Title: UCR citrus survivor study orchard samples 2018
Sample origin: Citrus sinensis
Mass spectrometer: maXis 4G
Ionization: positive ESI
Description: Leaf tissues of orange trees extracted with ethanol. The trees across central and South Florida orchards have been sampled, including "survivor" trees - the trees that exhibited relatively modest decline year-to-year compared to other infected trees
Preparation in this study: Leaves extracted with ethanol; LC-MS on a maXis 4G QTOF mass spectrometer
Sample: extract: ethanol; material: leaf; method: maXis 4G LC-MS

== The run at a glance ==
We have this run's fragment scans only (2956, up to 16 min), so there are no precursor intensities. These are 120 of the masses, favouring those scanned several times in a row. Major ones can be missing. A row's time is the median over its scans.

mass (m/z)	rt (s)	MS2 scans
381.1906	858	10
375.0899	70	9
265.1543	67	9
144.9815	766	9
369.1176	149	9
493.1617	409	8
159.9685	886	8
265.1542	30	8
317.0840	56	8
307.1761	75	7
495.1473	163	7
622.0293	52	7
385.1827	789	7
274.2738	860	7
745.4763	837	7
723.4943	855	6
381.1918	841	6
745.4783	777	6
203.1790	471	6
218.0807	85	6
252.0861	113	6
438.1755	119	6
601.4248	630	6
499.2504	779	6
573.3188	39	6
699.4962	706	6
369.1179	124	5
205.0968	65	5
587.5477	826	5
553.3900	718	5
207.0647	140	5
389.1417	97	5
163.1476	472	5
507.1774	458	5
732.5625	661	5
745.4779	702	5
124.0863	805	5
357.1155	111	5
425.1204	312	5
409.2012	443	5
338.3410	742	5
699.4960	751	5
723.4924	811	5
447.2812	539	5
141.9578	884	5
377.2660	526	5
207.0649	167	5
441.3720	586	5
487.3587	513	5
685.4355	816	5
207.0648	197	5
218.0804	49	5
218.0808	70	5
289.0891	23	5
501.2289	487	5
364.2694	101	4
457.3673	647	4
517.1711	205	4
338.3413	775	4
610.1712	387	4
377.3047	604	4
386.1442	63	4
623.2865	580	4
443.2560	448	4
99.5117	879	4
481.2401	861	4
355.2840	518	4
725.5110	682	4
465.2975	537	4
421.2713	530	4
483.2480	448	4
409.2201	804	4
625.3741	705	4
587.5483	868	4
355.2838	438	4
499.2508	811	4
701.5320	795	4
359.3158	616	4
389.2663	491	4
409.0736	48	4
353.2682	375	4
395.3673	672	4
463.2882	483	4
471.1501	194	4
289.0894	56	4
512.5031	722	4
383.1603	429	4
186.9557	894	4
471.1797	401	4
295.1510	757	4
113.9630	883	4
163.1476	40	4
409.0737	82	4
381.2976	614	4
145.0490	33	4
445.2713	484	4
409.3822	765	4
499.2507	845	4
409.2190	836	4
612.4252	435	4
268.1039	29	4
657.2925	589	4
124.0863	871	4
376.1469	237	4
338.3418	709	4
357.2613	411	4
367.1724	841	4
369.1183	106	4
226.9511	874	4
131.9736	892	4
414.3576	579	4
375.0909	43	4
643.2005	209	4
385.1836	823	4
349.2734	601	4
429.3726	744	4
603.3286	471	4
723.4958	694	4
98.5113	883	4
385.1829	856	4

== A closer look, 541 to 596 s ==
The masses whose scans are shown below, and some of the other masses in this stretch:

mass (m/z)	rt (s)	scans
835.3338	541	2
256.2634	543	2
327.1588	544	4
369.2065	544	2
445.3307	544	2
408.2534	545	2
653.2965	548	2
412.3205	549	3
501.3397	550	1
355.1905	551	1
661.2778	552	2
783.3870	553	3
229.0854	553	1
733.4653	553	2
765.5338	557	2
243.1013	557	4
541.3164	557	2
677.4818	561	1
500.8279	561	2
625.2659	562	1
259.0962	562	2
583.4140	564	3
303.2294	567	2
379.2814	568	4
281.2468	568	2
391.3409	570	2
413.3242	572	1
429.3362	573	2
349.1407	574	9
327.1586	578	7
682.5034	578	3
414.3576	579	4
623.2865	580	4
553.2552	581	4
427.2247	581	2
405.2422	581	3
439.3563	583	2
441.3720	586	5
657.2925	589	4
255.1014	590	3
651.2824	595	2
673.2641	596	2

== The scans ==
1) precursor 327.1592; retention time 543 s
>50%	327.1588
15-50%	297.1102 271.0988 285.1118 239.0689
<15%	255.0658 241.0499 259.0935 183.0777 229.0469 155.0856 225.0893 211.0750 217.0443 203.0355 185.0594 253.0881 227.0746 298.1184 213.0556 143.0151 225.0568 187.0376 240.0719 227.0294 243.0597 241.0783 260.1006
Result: Likely formula C20H22O4 ([M+H]+, ion C20H23O4+). Confidence 0.97.
Possible structures for C20H22O4 [M+H]+ (probability): 29% Dentatin, C=CC(C)(C)c1c2c(c(OC)c3ccc(=O)oc13)C=CC(C)(C)O2; 17% C=CC(C)(C)c1c(OC)c2c(c3ccc(=O)oc13)OC(C)(C)C=C2; 54% other
Peak assignments: 327.1588 = C20H23O4+ precursor; 298.1184 = C18H18O4+•; 297.1102 = C18H17O4+ loss of C2H6; 285.1118 = C17H17O4+ loss of C3H6; 255.0658 = C15H11O4+ loss of C5H12; 241.0499 = C14H9O4+ loss of C6H14; 239.0689 = C15H11O3+ loss of C5H12O; 225.0893 = C15H13O2+; 211.0750 = C14H11O2+; 187.0376 = C11H7O3+; 185.0594 = C12H9O2+; 155.0856 = C12H11+

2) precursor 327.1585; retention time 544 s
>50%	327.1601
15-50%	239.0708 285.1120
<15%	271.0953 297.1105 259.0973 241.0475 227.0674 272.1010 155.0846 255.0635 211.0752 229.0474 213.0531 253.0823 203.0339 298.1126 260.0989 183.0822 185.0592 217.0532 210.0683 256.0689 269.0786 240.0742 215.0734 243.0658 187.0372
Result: Likely formula C20H22O4 ([M+H]+, ion C20H23O4+). Confidence 0.98.
Possible structures for C20H22O4 [M+H]+ (probability): 29% Dentatin, C=CC(C)(C)c1c2c(c(OC)c3ccc(=O)oc13)C=CC(C)(C)O2; 17% C=CC(C)(C)c1c(OC)c2c(c3ccc(=O)oc13)OC(C)(C)C=C2; 54% other
Peak assignments: 327.1601 = C20H23O4+ precursor; 297.1105 = C18H17O4+ loss of C2H6; 285.1120 = C17H17O4+ loss of C3H6; 271.0953 = C16H15O4+ loss of C4H8; 269.0786 = C16H13O4+ loss of C4H10; 255.0635 = C15H11O4+ loss of C5H12; 243.0658 = C14H11O4+ loss of C6H12; 241.0475 = C14H9O4+ loss of C6H14; 239.0708 = C15H11O3+ loss of C5H12O; 229.0474 = C13H9O4+ loss of C7H14; 213.0531 = C13H9O3+; 211.0752 = C14H11O2+; 203.0339 = C11H7O4+; 187.0372 = C11H7O3+; 185.0592 = C12H9O2+; 155.0846 = C12H11+

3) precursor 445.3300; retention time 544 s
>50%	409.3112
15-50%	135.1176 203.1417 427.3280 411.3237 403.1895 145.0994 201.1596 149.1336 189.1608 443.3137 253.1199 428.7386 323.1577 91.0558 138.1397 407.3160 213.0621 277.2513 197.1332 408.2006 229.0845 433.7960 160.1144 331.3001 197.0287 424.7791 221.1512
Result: Best ion formula, uncertain: C28H45O4+. Much of the strong signal is not assigned to this ion.

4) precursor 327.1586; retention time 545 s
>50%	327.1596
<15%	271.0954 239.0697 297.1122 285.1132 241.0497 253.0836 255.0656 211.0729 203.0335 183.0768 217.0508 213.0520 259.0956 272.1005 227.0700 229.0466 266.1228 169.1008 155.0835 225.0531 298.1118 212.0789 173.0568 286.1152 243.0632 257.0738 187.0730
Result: Likely formula C20H22O4 ([M+H]+, ion C20H23O4+). Confidence 0.97.
Possible structures for C20H22O4 [M+H]+ (probability): 29% Dentatin, C=CC(C)(C)c1c2c(c(OC)c3ccc(=O)oc13)C=CC(C)(C)O2; 17% C=CC(C)(C)c1c(OC)c2c(c3ccc(=O)oc13)OC(C)(C)C=C2; 54% other
Peak assignments: 327.1596 = C20H23O4+ precursor; 297.1122 = C18H17O4+ loss of C2H6; 271.0954 = C16H15O4+ loss of C4H8; 259.0956 = C15H15O4+ loss of C5H8; 255.0656 = C15H11O4+ loss of C5H12; 253.0836 = C16H13O3+ loss of C4H10O; 243.0632 = C14H11O4+ loss of C6H12; 241.0497 = C14H9O4+ loss of C6H14; 239.0697 = C15H11O3+ loss of C5H12O; 227.0700 = C14H11O3+; 225.0531 = C14H9O3+; 203.0335 = C11H7O4+; 169.1008 = C13H13+

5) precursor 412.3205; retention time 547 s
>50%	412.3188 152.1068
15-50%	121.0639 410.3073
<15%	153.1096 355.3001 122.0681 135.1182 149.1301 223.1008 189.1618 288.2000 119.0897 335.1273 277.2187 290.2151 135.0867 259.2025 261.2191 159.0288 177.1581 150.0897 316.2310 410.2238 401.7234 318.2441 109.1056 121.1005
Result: The ion is C27H42NO2+. Confidence 0.98.
Peak assignments: 412.3188 = C27H42NO2+ precursor; 355.3001 = C25H39O+ loss of C2H3NO; 261.2191 = C18H29O+; 152.1068 = C9H14NO+; 121.1005 = C9H13+; 121.0639 = C8H9O+

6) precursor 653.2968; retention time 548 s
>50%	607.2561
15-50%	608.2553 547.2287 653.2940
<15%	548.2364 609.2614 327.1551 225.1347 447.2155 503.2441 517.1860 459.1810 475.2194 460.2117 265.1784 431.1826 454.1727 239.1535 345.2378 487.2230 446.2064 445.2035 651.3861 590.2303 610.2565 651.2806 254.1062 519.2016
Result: Likely formula C37H40N4O7 ([M+H]+, ion C37H41N4O7+). Confidence 0.93.
Peak assignments: 653.2940 = C37H41N4O7+ precursor; 607.2561 = C35H35N4O6+ loss of C2H6O; 548.2364 = C30H34N3O7+; 460.2117 = C28H30NO5+; 454.1727 = C27H24N3O4+; 446.2064 = C26H28N3O4+; 327.1551 = C15H23N2O6+; 265.1784 = C16H25O3+; 239.1535 = C16H19N2+; 225.1347 = C10H17N4O2+

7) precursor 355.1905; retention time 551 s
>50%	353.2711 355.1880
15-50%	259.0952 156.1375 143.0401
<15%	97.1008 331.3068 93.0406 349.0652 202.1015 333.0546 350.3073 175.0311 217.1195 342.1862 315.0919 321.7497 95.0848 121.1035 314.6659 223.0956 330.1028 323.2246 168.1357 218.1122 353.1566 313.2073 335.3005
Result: Small ions: 97.1008 C7H13+, 95.0848 C7H11+. Formula: undetermined. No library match.

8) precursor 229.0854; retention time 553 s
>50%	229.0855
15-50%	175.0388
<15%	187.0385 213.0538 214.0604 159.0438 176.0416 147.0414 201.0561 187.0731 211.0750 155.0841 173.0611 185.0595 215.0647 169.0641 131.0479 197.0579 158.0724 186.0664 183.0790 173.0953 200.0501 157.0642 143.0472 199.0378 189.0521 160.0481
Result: The ion is C14H13O3+. Confidence 1.00.
Peak assignments: 229.0855 = C14H13O3+ precursor; 214.0604 = C13H10O3+•; 213.0538 = C13H9O3+ loss of CH4; 211.0750 = C14H11O2+ loss of H2O; 199.0378 = C12H7O3+ loss of C2H6; 197.0579 = C13H9O2+ loss of CH4O; 187.0385 = C11H7O3+ loss of C3H6; 185.0595 = C12H9O2+ loss of C2H4O; 183.0790 = C13H11O+ loss of CH2O2; 175.0388 = C10H7O3+ loss of C4H6; 173.0953 = C12H13O+ loss of C2O2; 169.0641 = C12H9O+ loss of C2H4O2; 159.0438 = C10H7O2+ loss of C4H6O; 157.0642 = C11H9O+ loss of C3H4O2; 155.0841 = C12H11+ loss of C2H2O3; 131.0479 = C9H7O+ loss of C5H6O2

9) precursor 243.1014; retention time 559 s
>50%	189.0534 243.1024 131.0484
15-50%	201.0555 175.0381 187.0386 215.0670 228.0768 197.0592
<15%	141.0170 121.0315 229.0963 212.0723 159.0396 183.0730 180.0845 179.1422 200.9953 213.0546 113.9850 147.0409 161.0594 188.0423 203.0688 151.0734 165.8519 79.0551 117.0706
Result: The ion is C15H15O3+. Confidence 1.00. Class: Coumarins and derivatives.
Possible structures (probability): 19% Auraptenol, C=C(C)C(O)Cc1c(OC)ccc2ccc(=O)oc12 as [M+H-H2O]+; 5% Micromarin F, COc1ccc2ccc(=O)oc2c1CC=C(C)CO as [M+H-H2O]+; 5% Meranzin, COc1ccc2ccc(=O)oc2c1CC(O)C(C)(C)O as [M+H-2H2O]+; 3% 8-(2,3-dihydroxypentyl)-7-methoxychromen-2-one, CCC(O)C(O)Cc1c(OC)ccc2ccc(=O)oc12 as [M+H-2H2O]+; 68% other
Peak assignments: 243.1024 = C15H15O3+ precursor; 228.0768 = C14H12O3+•; 213.0546 = C13H9O3+ loss of C2H6; 203.0688 = C12H11O3+ loss of C3H4; 197.0592 = C13H9O2+ loss of C2H6O; 189.0534 = C11H9O3+ loss of C4H6; 187.0386 = C11H7O3+ loss of C4H8; 175.0381 = C10H7O3+ loss of C5H8; 161.0594 = C10H9O2+ loss of C5H6O; 131.0484 = C9H7O+

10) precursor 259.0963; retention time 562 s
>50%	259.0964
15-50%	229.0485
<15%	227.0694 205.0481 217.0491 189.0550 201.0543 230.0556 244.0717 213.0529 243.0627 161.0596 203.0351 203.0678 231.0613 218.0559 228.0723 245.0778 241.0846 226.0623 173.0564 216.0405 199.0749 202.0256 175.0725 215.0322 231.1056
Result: The ion is C15H15O4+. Confidence 1.00. Class: Coumarins and derivatives.
Peak assignments: 259.0964 = C15H15O4+ precursor; 244.0717 = C14H12O4+•; 241.0846 = C15H13O3+ loss of H2O; 230.0556 = C13H10O4+•; 229.0485 = C13H9O4+ loss of C2H6; 227.0694 = C14H11O3+ loss of CH4O; 217.0491 = C12H9O4+ loss of C3H6; 213.0529 = C13H9O3+ loss of C2H6O; 205.0481 = C11H9O4+ loss of C4H6; 201.0543 = C12H9O3+ loss of C3H6O; 199.0749 = C13H11O2+ loss of C2H4O2; 189.0550 = C11H9O3+ loss of C4H6O; 161.0596 = C10H9O2+ loss of C5H6O2

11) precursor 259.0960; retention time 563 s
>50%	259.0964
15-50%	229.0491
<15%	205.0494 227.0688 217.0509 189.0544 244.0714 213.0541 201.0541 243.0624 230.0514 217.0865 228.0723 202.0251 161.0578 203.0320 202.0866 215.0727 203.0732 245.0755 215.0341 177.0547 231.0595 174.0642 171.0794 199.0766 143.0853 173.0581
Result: The ion is C15H15O4+. Confidence 1.00. Class: Coumarins and derivatives.
Peak assignments: 259.0964 = C15H15O4+ precursor; 244.0714 = C14H12O4+•; 229.0491 = C13H9O4+ loss of C2H6; 227.0688 = C14H11O3+ loss of CH4O; 217.0865 = C13H13O3+ loss of C2H2O; 215.0341 = C12H7O4+ loss of C3H8; 213.0541 = C13H9O3+ loss of C2H6O; 205.0494 = C11H9O4+ loss of C4H6; 203.0320 = C11H7O4+ loss of C4H8; 201.0541 = C12H9O3+ loss of C3H6O; 189.0544 = C11H9O3+ loss of C4H6O; 177.0547 = C10H9O3+ loss of C5H6O

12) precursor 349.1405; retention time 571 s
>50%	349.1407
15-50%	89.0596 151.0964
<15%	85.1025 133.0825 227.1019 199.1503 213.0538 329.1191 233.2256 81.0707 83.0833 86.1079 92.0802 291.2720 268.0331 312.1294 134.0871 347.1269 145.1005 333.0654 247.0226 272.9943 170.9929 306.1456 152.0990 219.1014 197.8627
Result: Likely formula C20H22O4 ([M+Na]+, ion C20H22NaO4+). Another ion of the same compound would help confirm this. Confidence 0.93.
Peak assignments: 349.1407 = C20H22NaO4+ precursor; 219.1014 = C13H15O3+; 213.0538 = C13H9O3+; 151.0964 = C6H15O4+; 145.1005 = C11H13+

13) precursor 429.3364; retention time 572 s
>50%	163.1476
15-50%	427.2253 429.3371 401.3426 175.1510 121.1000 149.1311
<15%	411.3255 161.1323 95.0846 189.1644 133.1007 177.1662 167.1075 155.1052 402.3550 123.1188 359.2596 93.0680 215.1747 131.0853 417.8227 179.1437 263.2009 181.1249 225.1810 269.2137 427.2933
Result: The ion is C28H45O3+. Confidence 0.95.
Peak assignments: 429.3371 = C28H45O3+ precursor; 411.3255 = C28H43O2+ loss of H2O; 263.2009 = C17H27O2+; 163.1476 = C12H19+; 161.1323 = C12H17+; 155.1052 = C9H15O2+; 149.1311 = C11H17+; 133.1007 = C10H13+; 131.0853 = C10H11+; 121.1000 = C9H13+; 95.0846 = C7H11+

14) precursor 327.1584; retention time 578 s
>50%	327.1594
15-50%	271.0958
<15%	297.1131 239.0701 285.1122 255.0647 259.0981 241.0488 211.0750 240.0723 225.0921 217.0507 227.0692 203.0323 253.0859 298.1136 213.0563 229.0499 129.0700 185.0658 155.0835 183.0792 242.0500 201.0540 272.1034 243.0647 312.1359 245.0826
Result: Likely formula C20H22O4 ([M+H]+, ion C20H23O4+). Confidence 0.98.
Possible structures for C20H22O4 [M+H]+ (probability): 29% Dentatin, C=CC(C)(C)c1c2c(c(OC)c3ccc(=O)oc13)C=CC(C)(C)O2; 17% C=CC(C)(C)c1c(OC)c2c(c3ccc(=O)oc13)OC(C)(C)C=C2; 54% other
Peak assignments: 327.1594 = C20H23O4+ precursor; 285.1122 = C17H17O4+ loss of C3H6; 271.0958 = C16H15O4+ loss of C4H8; 255.0647 = C15H11O4+ loss of C5H12; 253.0859 = C16H13O3+ loss of C4H10O; 243.0647 = C14H11O4+ loss of C6H12; 241.0488 = C14H9O4+ loss of C6H14; 239.0701 = C15H11O3+ loss of C5H12O; 229.0499 = C13H9O4+ loss of C7H14; 227.0692 = C14H11O3+; 211.0750 = C14H11O2+; 203.0323 = C11H7O4+; 201.0540 = C12H9O3+; 183.0792 = C13H11O+; 129.0700 = C10H9+

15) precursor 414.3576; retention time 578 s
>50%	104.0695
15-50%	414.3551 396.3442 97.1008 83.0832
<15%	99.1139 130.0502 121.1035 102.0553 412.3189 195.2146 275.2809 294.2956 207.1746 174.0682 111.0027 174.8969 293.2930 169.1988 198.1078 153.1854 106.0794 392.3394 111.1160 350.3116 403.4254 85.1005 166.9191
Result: The ion is C24H48NO4+. Confidence 0.99.
Peak assignments: 414.3551 = C24H48NO4+ precursor; 396.3442 = C24H46NO3+ loss of H2O; 207.1746 = C14H23O+; 130.0502 = C5H8NO3+; 111.1160 = C8H15+; 104.0695 = C4H10NO2+; 102.0553 = C4H8NO2+; 97.1008 = C7H13+; 85.1005 = C6H13+

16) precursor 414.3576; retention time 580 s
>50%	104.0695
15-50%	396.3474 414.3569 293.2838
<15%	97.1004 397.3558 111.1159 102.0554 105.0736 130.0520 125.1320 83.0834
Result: The ion is C24H48NO4+. Confidence 1.00. Class: Carboxylic acids and derivatives.
Peak assignments: 414.3569 = C24H48NO4+ precursor; 396.3474 = C24H46NO3+ loss of H2O; 293.2838 = C20H37O+; 111.1159 = C8H15+; 104.0695 = C4H10NO2+; 102.0554 = C4H8NO2+; 97.1004 = C7H13+

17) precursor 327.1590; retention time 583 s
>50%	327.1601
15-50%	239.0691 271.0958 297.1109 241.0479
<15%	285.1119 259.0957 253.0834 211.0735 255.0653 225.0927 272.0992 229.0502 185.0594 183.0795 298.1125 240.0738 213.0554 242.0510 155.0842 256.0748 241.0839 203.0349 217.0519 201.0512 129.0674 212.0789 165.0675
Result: Likely formula C20H22O4 ([M+H]+, ion C20H23O4+). Confidence 0.98.
Possible structures for C20H22O4 [M+H]+ (probability): 29% Dentatin, C=CC(C)(C)c1c2c(c(OC)c3ccc(=O)oc13)C=CC(C)(C)O2; 17% C=CC(C)(C)c1c(OC)c2c(c3ccc(=O)oc13)OC(C)(C)C=C2; 54% other
Peak assignments: 327.1601 = C20H23O4+ precursor; 297.1109 = C18H17O4+ loss of C2H6; 285.1119 = C17H17O4+ loss of C3H6; 271.0958 = C16H15O4+ loss of C4H8; 259.0957 = C15H15O4+ loss of C5H8; 255.0653 = C15H11O4+ loss of C5H12; 241.0839 = C15H13O3+ loss of C5H10O; 241.0479 = C14H9O4+ loss of C6H14; 239.0691 = C15H11O3+ loss of C5H12O; 211.0735 = C14H11O2+; 185.0594 = C12H9O2+; 183.0795 = C13H11O+; 155.0842 = C12H11+

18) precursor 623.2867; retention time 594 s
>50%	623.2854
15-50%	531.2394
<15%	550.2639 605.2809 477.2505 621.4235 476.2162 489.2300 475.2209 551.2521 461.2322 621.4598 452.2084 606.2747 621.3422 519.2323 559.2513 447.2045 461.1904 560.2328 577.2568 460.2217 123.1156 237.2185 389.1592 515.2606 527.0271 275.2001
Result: Best ion formula, uncertain: C36H39N4O6+. A better scan would help confirm this. Confidence 0.80.
Peak assignments: 623.2854 = C36H39N4O6+ precursor; 577.2568 = C35H35N3O5+•; 559.2513 = C31H35N4O6+ loss of C5H4; 551.2521 = C34H35N2O5+ loss of C2H4N2O; 531.2394 = C33H31N4O3+ loss of C3H8O3; 519.2323 = C29H33N3O6+•; 515.2606 = C30H35N4O4+; 489.2300 = C33H31NO3+•; 476.2162 = C27H30N3O5+; 475.2209 = C28H31N2O5+; 461.2322 = C30H29N4O+; 460.2217 = C27H30N3O4+; 452.2084 = C29H28N2O3+•; 447.2045 = C30H27N2O2+; 389.1592 = C22H21N4O3+; 275.2001 = C18H27O2+; 123.1156 = C9H15+

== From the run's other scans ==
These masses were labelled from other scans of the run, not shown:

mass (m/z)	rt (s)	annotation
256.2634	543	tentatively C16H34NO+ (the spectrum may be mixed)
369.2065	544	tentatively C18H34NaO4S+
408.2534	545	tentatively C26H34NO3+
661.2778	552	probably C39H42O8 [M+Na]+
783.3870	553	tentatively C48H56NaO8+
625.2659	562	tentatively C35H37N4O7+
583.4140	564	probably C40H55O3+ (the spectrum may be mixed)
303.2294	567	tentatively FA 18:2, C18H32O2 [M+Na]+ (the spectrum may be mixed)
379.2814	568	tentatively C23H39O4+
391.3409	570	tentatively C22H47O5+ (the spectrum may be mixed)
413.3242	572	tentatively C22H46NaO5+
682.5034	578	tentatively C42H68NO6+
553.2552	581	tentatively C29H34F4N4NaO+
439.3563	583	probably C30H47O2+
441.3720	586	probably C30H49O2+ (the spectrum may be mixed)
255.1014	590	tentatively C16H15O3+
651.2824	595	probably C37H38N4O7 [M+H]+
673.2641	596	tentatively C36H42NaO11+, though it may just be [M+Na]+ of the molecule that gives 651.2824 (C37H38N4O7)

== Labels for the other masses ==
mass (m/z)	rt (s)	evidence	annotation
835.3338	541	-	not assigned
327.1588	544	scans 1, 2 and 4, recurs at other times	probably C20H22O4 [M+H]+ (perhaps background, or a peak's tail)
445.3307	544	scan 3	tentatively C28H45O4+ (the spectrum may be mixed)
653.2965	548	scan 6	probably C37H40N4O7 [M+H]+
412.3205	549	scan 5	C27H42NO2+
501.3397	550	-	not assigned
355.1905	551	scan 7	not assigned
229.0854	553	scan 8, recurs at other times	C14H13O3+ (perhaps background, or a peak's tail)
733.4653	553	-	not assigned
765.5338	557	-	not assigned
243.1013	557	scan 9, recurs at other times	C15H15O3+ (perhaps background, or a peak's tail)
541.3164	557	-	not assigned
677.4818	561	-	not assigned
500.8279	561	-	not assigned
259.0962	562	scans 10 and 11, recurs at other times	C15H15O4+ (perhaps background, or a peak's tail)
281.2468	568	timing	probably [M+H]+ of the molecule that gives 303.2294 (tentatively FA 18:2)
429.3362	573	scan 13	C28H45O3+
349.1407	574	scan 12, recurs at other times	probably C20H22O4 [M+Na]+ (perhaps background, or a peak's tail)
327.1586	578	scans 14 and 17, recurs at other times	probably C20H22O4 [M+H]+ (perhaps background, or a peak's tail)
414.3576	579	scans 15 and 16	C24H48NO4+
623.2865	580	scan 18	tentatively C36H39N4O6+
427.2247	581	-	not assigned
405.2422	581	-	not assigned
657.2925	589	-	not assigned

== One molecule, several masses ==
- At 567 s, 2 masses probably come from one molecule, tentatively FA 18:2 (C18H32O2): 303.2294 [M+Na]+ and 281.2468 [M+H]+.